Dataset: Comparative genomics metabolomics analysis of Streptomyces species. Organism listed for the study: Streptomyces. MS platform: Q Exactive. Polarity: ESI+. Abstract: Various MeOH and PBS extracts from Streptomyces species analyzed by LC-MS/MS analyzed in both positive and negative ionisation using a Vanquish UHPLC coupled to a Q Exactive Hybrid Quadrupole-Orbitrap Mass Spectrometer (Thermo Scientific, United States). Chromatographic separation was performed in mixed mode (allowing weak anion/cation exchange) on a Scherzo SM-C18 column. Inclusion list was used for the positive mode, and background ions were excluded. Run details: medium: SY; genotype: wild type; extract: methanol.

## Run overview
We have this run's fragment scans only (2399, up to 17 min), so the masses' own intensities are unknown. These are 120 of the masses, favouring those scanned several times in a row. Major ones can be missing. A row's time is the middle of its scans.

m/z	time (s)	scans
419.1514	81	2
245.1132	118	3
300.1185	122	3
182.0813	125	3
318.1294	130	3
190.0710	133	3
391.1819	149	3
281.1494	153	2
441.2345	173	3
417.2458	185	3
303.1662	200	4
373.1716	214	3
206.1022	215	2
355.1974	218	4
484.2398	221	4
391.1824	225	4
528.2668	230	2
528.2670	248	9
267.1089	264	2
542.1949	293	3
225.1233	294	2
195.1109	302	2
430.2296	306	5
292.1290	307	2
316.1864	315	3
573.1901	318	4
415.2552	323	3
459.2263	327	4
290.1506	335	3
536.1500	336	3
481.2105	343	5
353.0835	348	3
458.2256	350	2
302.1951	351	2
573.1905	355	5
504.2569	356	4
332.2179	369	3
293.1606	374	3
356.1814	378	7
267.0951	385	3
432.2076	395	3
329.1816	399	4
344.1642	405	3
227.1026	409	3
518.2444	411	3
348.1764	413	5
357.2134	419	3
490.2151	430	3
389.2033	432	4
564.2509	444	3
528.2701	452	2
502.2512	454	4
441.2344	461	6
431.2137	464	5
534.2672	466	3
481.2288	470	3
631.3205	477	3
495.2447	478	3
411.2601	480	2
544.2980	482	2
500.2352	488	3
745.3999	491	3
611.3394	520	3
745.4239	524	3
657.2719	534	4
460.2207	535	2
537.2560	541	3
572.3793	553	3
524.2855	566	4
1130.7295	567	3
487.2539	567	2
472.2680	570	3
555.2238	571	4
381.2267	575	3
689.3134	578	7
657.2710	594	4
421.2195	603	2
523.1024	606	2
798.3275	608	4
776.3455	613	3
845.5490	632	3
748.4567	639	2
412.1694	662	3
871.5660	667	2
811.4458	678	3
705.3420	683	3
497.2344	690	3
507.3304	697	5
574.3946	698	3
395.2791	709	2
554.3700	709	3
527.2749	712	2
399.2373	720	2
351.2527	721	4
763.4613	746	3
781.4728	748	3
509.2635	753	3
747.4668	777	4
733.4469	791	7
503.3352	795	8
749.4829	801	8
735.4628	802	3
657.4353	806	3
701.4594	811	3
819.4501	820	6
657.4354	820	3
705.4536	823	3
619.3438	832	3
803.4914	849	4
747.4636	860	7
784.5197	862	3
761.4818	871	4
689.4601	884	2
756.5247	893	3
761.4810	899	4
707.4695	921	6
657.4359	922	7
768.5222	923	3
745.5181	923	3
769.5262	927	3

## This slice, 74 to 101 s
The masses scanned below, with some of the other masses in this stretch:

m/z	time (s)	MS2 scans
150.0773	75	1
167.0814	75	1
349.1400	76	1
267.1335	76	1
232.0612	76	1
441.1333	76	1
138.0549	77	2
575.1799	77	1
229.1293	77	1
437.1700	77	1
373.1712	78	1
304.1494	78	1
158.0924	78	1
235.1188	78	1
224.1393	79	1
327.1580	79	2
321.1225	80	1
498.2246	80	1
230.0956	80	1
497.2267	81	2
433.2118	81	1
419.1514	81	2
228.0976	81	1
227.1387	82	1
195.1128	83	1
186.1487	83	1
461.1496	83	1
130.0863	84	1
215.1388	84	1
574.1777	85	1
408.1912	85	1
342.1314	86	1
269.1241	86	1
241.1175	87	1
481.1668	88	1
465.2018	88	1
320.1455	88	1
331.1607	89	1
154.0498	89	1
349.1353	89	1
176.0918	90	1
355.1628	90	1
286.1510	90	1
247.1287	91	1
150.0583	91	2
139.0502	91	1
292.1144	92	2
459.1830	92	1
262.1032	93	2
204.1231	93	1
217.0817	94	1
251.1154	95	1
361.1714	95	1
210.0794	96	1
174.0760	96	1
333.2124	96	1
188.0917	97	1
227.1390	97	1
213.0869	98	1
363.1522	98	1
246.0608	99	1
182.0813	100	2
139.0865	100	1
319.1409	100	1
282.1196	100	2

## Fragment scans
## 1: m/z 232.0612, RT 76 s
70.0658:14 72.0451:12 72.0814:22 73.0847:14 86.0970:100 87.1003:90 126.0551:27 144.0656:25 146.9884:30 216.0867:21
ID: Likely 3[N-Morpholino]propane sulfonic acid, O=S(=O)(O)CCCN1CCOCC1 (C7H15NO4S, [M+Na]+). A better scan would help confirm this. (p = 0.78).
Candidates for C7H15NO4S [M+Na]+, with the chance of each: 3[N-Morpholino]propane sulfonic acid, O=S(=O)(O)CCCN1CCOCC1, p=78%; other, p=22%
Fragment ions: 144.0656: C6H10NO3+; 126.0551: C6H8NO2+; 86.0970: C5H12N+; 72.0814: C4H10N+; 72.0451: C3H6NO+; 70.0658: C4H8N+

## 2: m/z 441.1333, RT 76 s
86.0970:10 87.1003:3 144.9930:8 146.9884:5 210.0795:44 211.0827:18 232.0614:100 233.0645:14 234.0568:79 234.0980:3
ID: Appears at about the same time as scan 1, and together they fit one molecule, C7H15NO4S, as [M+Na]+ there and [2M+Na]+ here. That would make the ion C14H30N2NaO8S2+.
Fragment ions: 210.0795: C7H16NO4S+; 144.9930: C3H6NaO3S+; 86.0970: C5H12N+

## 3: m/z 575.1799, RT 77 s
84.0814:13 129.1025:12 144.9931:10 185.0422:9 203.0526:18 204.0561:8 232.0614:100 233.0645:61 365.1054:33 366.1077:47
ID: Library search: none. No formula scored well. Small ions: 129.1025 C6H13N2O+, 84.0814 C5H10N+.

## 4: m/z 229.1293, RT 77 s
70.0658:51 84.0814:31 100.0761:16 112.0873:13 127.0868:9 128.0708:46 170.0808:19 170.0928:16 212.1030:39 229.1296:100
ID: Likely formula C9H16N4O3 ([M+H]+, ion C9H17N4O3+). (p = 0.77).
Fragment ions: 229.1296: precursor; 212.1030: C9H14N3O3+ loss of NH3; 170.0928: C7H12N3O2+ loss of C2H5NO; 170.0808: C8H12NO3+ loss of CH5N3; 128.0708: C6H10NO2+; 127.0868: C6H11N2O+; 112.0873: C5H10N3+; 100.0761: C5H10NO+; 84.0814: C5H10N+; 70.0658: C4H8N+

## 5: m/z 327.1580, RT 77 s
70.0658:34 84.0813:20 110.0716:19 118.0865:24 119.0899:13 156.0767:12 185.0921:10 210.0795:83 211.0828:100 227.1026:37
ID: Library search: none. No formula scored well. Small ions: 156.0767 C6H10N3O2+, 118.0865 C5H12NO2+, 110.0716 C5H8N3+, 84.0813 C5H10N+. Often a marker: 110.0716 (histidine immonium), 84.0813 (lysine or pipecolate immonium); isomers are possible.

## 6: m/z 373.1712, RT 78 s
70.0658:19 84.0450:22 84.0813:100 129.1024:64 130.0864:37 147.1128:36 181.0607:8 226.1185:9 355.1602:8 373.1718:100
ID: Tentatively Glu-Asp-Lys, NCCCCC(NC(=O)C(CC(=O)O)NC(=O)C(N)CCC(=O)O)C(=O)O or a related isomer (C15H26N4O8, [M+H-H2O]+). (p = 0.51).
Candidates, with the chance of each: Glu-Asp-Lys, NCCCCC(NC(=O)C(CC(=O)O)NC(=O)C(N)CCC(=O)O)C(=O)O as [M+H-H2O]+, p=9%; PyroGlu-Asp-Lys, NCCCCC(NC(=O)C(CC(=O)O)NC(=O)C1CCC(=O)N1)C(=O)O as [M+H]+, p=7%; other, p=84%
Fragment ions: 373.1718: precursor; 226.1185: C10H16N3O3+; 181.0607: C8H9N2O3+; 147.1128: C6H15N2O2+; 130.0864: C6H12NO2+; 129.1024: C6H13N2O+; 84.0813: C5H10N+; 84.0450: C4H6NO+; 70.0658: C4H8N+

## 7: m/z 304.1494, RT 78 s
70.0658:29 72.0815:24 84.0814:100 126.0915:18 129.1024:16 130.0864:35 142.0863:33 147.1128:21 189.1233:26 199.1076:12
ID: [M+H]+ of C12H21N3O6; best candidate, uncertain: Nicotianamine, NC(CCNC(CCN1CCC1C(=O)O)C(=O)O)C(=O)O. A better scan would help confirm this. (p = 0.52).
Candidates for C12H21N3O6 [M+H]+, with the chance of each: Nicotianamine, NC(CCNC(CCN1CCC1C(=O)O)C(=O)O)C(=O)O, p=52%; other, p=48%
Fragment ions: 199.1076: C9H15N2O3+; 189.1233: C8H17N2O3+; 147.1128: C6H15N2O2+; 142.0863: C7H12NO2+; 130.0864: C6H12NO2+; 129.1024: C6H13N2O+; 126.0915: C7H12NO+; 84.0814: C5H10N+; 72.0815: C4H10N+; 70.0658: C4H8N+

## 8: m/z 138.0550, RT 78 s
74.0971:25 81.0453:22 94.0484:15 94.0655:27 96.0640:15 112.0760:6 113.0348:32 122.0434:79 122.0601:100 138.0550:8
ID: Ion formula probably C7H8NO2+. Some main peaks are unassigned, so the spectrum may be mixed.

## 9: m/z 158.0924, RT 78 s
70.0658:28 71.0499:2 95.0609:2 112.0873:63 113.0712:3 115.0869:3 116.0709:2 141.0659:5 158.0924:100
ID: Likely formula C6H11N3O2 ([M+H]+, ion C6H12N3O2+). (p = 0.98).
Candidates for C6H11N3O2 [M+H]+, with the chance of each: 2-amino-5-(cyanoamino)pentanoic acid, N#CNCCCC(N)C(=O)O, p=26%; NC1=NCCCC(C(=O)O)N1, p=23%; 2-amino-2-(propyliminomethylimino)acetic acid, CCCN=CN=C(N)C(=O)O, p=4%; other, p=47%
Fragment ions: 158.0924: precursor; 141.0659: C6H9N2O2+ loss of NH3; 115.0869: C5H11N2O+ loss of HNCO; 113.0712: C5H9N2O+ loss of CH3NO; 112.0873: C5H10N3+ loss of CH2O2; 70.0658: C4H8N+ loss of C2H4N2O2

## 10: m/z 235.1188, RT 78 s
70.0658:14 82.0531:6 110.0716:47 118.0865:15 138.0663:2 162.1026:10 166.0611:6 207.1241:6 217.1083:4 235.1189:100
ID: Composition C11H15N4O2+; not identified further. (p = 1.00).
Fragment ions: 235.1189: precursor; 217.1083: C11H13N4O+ loss of H2O; 207.1241: C10H15N4O+ loss of CO; 166.0611: C7H8N3O2+ loss of C4H7N; 162.1026: C9H12N3+ loss of C2H3NO2; 138.0663: C6H8N3O+ loss of C5H7NO; 118.0865: C5H12NO2+; 110.0716: C5H8N3+; 70.0658: C4H8N+

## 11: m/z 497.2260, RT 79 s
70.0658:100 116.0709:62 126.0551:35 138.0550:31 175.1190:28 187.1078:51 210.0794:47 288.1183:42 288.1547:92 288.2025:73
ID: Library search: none. No formula scored well. Small ions: 138.0550 C7H8NO2+, 126.0551 C6H8NO2+, 116.0709 C5H10NO2+.

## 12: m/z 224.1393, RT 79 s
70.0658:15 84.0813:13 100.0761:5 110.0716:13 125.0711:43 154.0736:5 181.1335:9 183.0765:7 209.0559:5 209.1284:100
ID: Ion formula probably C11H18N3O2+.

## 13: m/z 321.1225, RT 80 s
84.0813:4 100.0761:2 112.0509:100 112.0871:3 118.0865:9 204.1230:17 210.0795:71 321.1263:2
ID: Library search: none. Tentative formulas, best first: C11H21N4O5S+ 0.65; C14H18ClN6O+ 0.15. If right, neutral C11H20N4O5S, [M+H]+. Under C11H21N4O5S+: peaks explained: 210.0795 C7H16NO4S+, 204.1230 C9H18NO4+, 118.0865 C5H12NO2+, 112.0509 C4H6N3O+, 84.0813 C5H10N+.

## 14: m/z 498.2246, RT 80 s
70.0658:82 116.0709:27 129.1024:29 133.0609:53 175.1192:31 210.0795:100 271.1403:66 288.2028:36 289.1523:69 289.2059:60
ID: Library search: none. No formula scored well. Small ions: 129.1024 C6H13N2O+, 116.0709 C5H10NO2+.

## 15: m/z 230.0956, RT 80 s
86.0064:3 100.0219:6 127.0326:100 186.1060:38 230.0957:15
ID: Putatively Ergothioneine (C9H15N3O2S, [M+H]+): C[N+](C)(C)C(Cc1c[nH]c(=S)[nH]1)C(=O)[O-] No standard was run, so an isomer is possible.
Fragment ions: 230.0957: precursor; 186.1060: C8H16N3S+ loss of CO2; 127.0326: C5H7N2S+; 100.0219: C4H6NS+; 86.0064: C3H4NS+

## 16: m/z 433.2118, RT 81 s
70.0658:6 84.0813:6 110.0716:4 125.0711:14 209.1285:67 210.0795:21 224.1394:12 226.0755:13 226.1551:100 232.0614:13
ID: Likely formula C18H32N4O6S ([M+H]+, ion C18H33N4O6S+). (p = 0.75).
Candidates for C18H32N4O6S [M+H]+, with the chance of each: CC(=O)NCCCCC(N)C(=O)NC(CCS(C)=O)C(=O)N1CCCC1C(=O)O (in silico), p=21%; other, p=79%
Fragment ions: 232.0614: C12H10NO4+; 226.1551: C11H20N3O2+; 226.0755: C7H16NO5S+; 224.1394: C11H18N3O2+; 210.0795: C7H16NO4S+; 209.1285: C11H17N2O2+; 125.0711: C6H9N2O+; 110.0716: C5H8N3+; 84.0813: C5H10N+; 70.0658: C4H8N+

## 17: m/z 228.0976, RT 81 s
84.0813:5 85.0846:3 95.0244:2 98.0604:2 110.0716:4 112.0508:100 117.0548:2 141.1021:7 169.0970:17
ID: Likely formula C9H13N3O4 ([M+H]+, ion C9H14N3O4+). (p = 0.96).
Candidates for C9H13N3O4 [M+H]+, with the chance of each: Deoxycytidine, N=c1ccn(C2CC(O)C(CO)O2)c(O)n1, p=44%; O=c1nccc(NC2CC(O)C(CO)O2)[nH]1, p=5%; other, p=51%
Fragment ions: 169.0970: C8H13N2O2+ loss of CHNO2; 141.1021: C7H13N2O+ loss of C2HNO3; 112.0508: C4H6N3O+; 84.0813: C5H10N+

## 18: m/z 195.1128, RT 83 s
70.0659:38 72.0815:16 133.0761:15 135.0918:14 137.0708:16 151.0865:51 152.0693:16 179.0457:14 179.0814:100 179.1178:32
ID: Composition C10H15N2O2+; not identified further. (p = 0.94).
Fragment ions: 179.0814: C9H11N2O2+ loss of CH4; 151.0865: C8H11N2O+ loss of C2H4O; 137.0708: C7H9N2O+ loss of C3H6O; 135.0918: C8H11N2+ loss of C2H4O2; 133.0761: C8H9N2+ loss of C2H6O2; 72.0815: C4H10N+; 70.0659: C4H8N+

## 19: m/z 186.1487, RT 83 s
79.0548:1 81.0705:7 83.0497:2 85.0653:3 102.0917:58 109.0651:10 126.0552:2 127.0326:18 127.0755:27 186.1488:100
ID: Composition C10H20NO2+; not identified further. (p = 1.00).
Fragment ions: 186.1488: precursor; 127.0755: C7H11O2+ loss of C3H9N; 109.0651: C7H9O+; 102.0917: C5H12NO+ loss of C5H8O; 85.0653: C5H9O+; 81.0705: C6H9+

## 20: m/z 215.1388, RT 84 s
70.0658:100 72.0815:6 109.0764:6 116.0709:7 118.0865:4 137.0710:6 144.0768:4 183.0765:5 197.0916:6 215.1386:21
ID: Tentatively H-Pro-Val-OH, CC(C)C(NC(=O)C1CCCN1)C(=O)O or a related isomer (C10H18N2O3, [M+H]+). (p = 0.50).
Fragment ions: 215.1386: precursor; 137.0710: C7H9N2O+; 118.0865: C5H12NO2+ loss of C5H7NO; 116.0709: C5H10NO2+ loss of C5H9NO; 109.0764: C6H9N2+; 72.0815: C4H10N+; 70.0658: C4H8N+

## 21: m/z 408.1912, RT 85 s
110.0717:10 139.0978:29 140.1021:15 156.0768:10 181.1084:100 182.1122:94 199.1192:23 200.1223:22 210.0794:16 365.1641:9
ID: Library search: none. Tentative formulas, best first: C15H30N5O6S+ 0.09. Small ions: 156.0768 C6H10N3O2+, 139.0978 C6H11N4+, 110.0717 C5H8N3+.

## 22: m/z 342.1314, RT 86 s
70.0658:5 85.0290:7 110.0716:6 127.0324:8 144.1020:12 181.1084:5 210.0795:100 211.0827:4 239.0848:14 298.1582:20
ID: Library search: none. No formula scored well. Small ions: 144.1020 C7H14NO2+, 110.0716 C5H8N3+, 85.0290 C4H5O2+.

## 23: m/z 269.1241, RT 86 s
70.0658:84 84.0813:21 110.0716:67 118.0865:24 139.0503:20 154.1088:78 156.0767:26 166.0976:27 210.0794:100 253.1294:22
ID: Likely formula C11H16N4O4 ([M+H]+, ion C11H17N4O4+). A better scan would help confirm this. (p = 0.77).
Candidates for C11H16N4O4 [M+H]+, with the chance of each: N-Acetyl-L-carnosine, CC(=O)NCCC(=O)NC(Cc1cnc[nH]1)C(=O)O, p=30%; Hydroxyprolyl-Histidine, O=C(O)C(Cc1cnc[nH]1)NC(=O)C1CC(O)CN1, p=5%; CCC(=O)NCC(=O)NC(Cc1cnc[nH]1)C(=O)O, p=4%; other, p=61%
Fragment ions: 166.0976: C8H12N3O+; 156.0767: C6H10N3O2+; 139.0503: C6H7N2O2+; 118.0865: C5H12NO2+; 110.0716: C5H8N3+; 84.0813: C5H10N+; 70.0658: C4H8N+

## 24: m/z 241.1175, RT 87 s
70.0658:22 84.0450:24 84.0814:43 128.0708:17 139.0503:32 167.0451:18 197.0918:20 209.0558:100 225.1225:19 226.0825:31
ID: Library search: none. No formula scored well. Small ions: 167.0451 C7H7N2O3+, 139.0503 C6H7N2O2+, 128.0708 C6H10NO2+, 84.0814 C5H10N+, 84.0450 C4H6NO+. Often a marker: 84.0814 (lysine or pipecolate immonium), 84.0450 (glutamate or glutamine fragment); isomers are possible.

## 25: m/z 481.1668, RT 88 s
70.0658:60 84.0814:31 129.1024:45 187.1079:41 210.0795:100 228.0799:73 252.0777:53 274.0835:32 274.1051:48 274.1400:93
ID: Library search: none. No formula scored well. Small ions: 129.1024 C6H13N2O+, 84.0814 C5H10N+. Often a marker: 84.0814 (lysine or pipecolate immonium); isomers are possible.

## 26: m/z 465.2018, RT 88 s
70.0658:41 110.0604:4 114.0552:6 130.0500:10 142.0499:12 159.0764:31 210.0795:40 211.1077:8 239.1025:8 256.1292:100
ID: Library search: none. No formula scored well. Small ions: 159.0764 C6H11N2O3+, 142.0499 C6H8NO3+, 130.0500 C5H8NO3+, 114.0552 C5H8NO2+.

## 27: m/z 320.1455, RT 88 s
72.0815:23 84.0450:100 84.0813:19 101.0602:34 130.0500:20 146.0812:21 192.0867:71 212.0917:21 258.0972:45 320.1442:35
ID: Likely formula C12H21N3O7 ([M+H]+, ion C12H22N3O7+). (p = 0.96).
Fragment ions: 320.1442: precursor; 258.0972: C11H16NO6+ loss of CH6N2O; 212.0917: C10H14NO4+; 192.0867: C7H14NO5+; 146.0812: C6H12NO3+; 130.0500: C5H8NO3+; 101.0602: C5H9O2+; 84.0813: C5H10N+; 84.0450: C4H6NO+; 72.0815: C4H10N+

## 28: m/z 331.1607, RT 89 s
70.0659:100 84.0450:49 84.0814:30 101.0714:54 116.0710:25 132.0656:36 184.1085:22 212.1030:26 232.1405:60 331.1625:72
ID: Ion formula probably C13H23N4O6+. (p = 0.70).
Fragment ions: 331.1625: precursor; 212.1030: C9H14N3O3+; 184.1085: C8H14N3O2+; 132.0656: C5H10NO3+; 116.0710: C5H10NO2+; 101.0714: C4H9N2O+; 84.0814: C5H10N+; 84.0450: C4H6NO+; 70.0659: C4H8N+

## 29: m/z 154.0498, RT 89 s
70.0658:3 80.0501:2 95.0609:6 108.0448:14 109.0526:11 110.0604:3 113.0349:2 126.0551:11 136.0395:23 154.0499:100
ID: Likely formula C7H7NO3 ([M+H]+, ion C7H8NO3+). (p = 0.91).
Candidates for C7H7NO3 [M+H]+, with the chance of each: 5-Aminosalicylic acid, Nc1ccc(O)c(C(=O)O)c1, p=35%; other, p=65%
Fragment ions: 154.0499: precursor; 136.0395: C7H6NO2+ loss of H2O; 126.0551: C6H8NO2+ loss of CO; 110.0604: C6H8NO+ loss of CO2; 109.0526: C6H7NO+•; 108.0448: C6H6NO+ loss of CH2O2; 80.0501: C5H6N+ loss of C2H2O3; 70.0658: C4H8N+ loss of C3O3

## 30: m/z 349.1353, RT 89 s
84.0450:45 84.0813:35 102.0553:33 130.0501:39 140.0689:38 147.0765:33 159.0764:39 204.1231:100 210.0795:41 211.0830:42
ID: Likely formula C12H20N4O8 ([M+H]+, ion C12H21N4O8+). (p = 0.79).
Candidates for C12H20N4O8 [M+H]+, with the chance of each: Asp-Thr-Asn, CC(O)C(NC(=O)C(N)CC(=O)O)C(=O)NC(CC(N)=O)C(=O)O, p=7%; Ser-Asp-Gln, NC(=O)CCC(NC(=O)C(CC(=O)O)NC(=O)C(N)CO)C(=O)O, p=4%; Asp-Ser-Gln, NC(=O)CCC(NC(=O)C(CO)NC(=O)C(N)CC(=O)O)C(=O)O, p=4%; other, p=85%
Fragment ions: 211.0830: C8H11N4O3+; 204.1231: C9H18NO4+; 159.0764: C6H11N2O3+; 147.0765: C5H11N2O3+; 140.0689: C5H8N4O+•; 130.0501: C5H8NO3+; 102.0553: C4H8NO2+; 84.0813: C5H10N+; 84.0450: C4H6NO+

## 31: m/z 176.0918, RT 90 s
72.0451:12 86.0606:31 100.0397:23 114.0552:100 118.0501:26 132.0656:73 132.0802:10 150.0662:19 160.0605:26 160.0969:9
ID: Likely formula C7H13NO4 ([M+H]+, ion C7H14NO4+). (p = 0.84).
Fragment ions: 160.0605: C6H10NO4+ loss of CH4; 132.0656: C5H10NO3+ loss of C2H4O; 118.0501: C4H8NO3+ loss of C3H6O; 114.0552: C5H8NO2+ loss of C2H6O2; 100.0397: C4H6NO2+ loss of C3H8O2; 86.0606: C4H8NO+ loss of C3H6O3; 72.0451: C3H6NO+

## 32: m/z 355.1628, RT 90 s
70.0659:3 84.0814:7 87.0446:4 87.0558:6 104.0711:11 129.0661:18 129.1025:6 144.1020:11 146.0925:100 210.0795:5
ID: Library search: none. No formula scored well. Small ions: 146.0925 C5H12N3O2+, 144.1020 C7H14NO2+, 129.1025 C6H13N2O+, 129.0661 C5H9N2O2+, 104.0711 C4H10NO2+, 87.0558 C3H7N2O+, 84.0814 C5H10N+.

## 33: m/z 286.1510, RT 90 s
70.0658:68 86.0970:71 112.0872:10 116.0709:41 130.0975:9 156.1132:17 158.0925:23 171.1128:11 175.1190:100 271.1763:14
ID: Likely formula C11H19N5O4 ([M+H]+, ion C11H20N5O4+). (p = 0.83).
Fragment ions: 175.1190: C6H15N4O2+; 171.1128: C8H15N2O2+; 158.0925: C6H12N3O2+; 156.1132: C7H14N3O+; 130.0975: C5H12N3O+; 116.0709: C5H10NO2+; 112.0872: C5H10N3+; 86.0970: C5H12N+; 70.0658: C4H8N+

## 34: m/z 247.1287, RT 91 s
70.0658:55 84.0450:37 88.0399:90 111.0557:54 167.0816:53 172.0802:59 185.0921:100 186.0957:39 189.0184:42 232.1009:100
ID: Ion formula probably C10H19N2O5+. (p = 0.60).
Fragment ions: 185.0921: C8H13N2O3+ loss of C2H6O2; 167.0816: C8H11N2O2+; 111.0557: C5H7N2O+; 88.0399: C3H6NO2+; 84.0450: C4H6NO+; 70.0658: C4H8N+

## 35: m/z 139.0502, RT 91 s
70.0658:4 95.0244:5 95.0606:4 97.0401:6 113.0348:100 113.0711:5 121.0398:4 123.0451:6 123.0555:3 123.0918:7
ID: Composition C6H7N2O2+; not identified further. (p = 1.00).
Fragment ions: 113.0348: C4H5N2O2+ loss of C2H2; 97.0401: C4H5N2O+ loss of C2H2O; 95.0244: C4H3N2O+ loss of C2H4O

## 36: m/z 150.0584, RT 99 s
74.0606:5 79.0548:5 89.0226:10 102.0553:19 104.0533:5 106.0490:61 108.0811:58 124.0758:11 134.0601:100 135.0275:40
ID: Ion formula probably C5H12NO2S+. Some main peaks are unassigned, so the spectrum may be mixed.

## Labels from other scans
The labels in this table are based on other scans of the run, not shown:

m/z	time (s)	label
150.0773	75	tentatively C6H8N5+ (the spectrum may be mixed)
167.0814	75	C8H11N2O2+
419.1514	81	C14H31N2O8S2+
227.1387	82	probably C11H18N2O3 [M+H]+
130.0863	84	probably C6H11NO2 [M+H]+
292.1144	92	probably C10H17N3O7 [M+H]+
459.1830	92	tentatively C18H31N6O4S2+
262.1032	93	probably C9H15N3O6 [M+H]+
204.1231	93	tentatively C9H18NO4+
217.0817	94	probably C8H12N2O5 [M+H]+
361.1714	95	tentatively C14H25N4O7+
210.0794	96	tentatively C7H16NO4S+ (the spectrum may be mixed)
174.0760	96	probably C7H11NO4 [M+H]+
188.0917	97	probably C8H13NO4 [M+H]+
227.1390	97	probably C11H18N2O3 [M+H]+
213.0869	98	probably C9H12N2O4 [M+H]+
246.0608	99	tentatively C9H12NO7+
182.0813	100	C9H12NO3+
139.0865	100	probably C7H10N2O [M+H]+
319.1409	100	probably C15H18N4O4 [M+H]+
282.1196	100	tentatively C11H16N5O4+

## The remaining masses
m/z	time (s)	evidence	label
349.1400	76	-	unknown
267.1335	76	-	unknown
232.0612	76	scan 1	likely 3[N-Morpholino]propane sulfonic acid, C7H15NO4S [M+Na]+, usually a lab contaminant
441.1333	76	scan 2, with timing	probably [2M+Na]+ of the molecule that gives 232.0612 (likely 3[N-Morpholino]propane sulfonic acid), usually a lab contaminant
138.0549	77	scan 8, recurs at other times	tentatively C7H8NO2+ (the spectrum may be mixed) (perhaps background, or a peak's tail)
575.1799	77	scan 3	unknown
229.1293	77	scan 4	probably C9H16N4O3 [M+H]+
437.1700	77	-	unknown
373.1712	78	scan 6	tentatively Glu-Asp-Lys or an isomer, C15H26N4O8 [M+H-H2O]+
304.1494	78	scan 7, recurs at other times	tentatively Nicotianamine, C12H21N3O6 [M+H]+ (perhaps background, or a peak's tail)
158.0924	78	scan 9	probably C6H11N3O2 [M+H]+
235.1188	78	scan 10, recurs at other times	C11H15N4O2+ (perhaps background, or a peak's tail)
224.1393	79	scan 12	tentatively C11H18N3O2+
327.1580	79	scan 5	unknown
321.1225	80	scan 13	unknown
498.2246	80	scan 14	unknown
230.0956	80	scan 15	putatively Ergothioneine, C9H15N3O2S [M+H]+
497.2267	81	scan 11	unknown
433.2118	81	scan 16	probably C18H32N4O6S [M+H]+
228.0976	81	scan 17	probably C9H13N3O4 [M+H]+
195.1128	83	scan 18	C10H15N2O2+
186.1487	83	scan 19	C10H20NO2+
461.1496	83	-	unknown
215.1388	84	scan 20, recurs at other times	tentatively H-Pro-Val-OH or an isomer, C10H18N2O3 [M+H]+ (perhaps background, or a peak's tail)
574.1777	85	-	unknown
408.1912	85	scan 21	unknown
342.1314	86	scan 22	unknown
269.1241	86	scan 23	probably C11H16N4O4 [M+H]+
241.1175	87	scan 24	unknown
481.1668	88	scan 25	unknown
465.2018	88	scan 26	unknown
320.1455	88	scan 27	probably C12H21N3O7 [M+H]+
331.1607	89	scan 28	tentatively C13H23N4O6+
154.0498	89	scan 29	probably C7H7NO3 [M+H]+
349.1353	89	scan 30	probably C12H20N4O8 [M+H]+
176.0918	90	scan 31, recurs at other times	probably C7H13NO4 [M+H]+ (perhaps background, or a peak's tail)
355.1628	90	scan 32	unknown
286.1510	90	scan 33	probably C11H19N5O4 [M+H]+
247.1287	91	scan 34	tentatively C10H19N2O5+
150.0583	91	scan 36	tentatively C5H12NO2S+ (the spectrum may be mixed)
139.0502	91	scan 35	C6H7N2O2+
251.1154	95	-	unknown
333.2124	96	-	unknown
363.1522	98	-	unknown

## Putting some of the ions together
- At 76 s, 2 masses probably come from one molecule, likely 3[N-Morpholino]propane sulfonic acid (C7H15NO4S), usually a lab contaminant: 232.0612 [M+Na]+ and 441.1333 [2M+Na]+.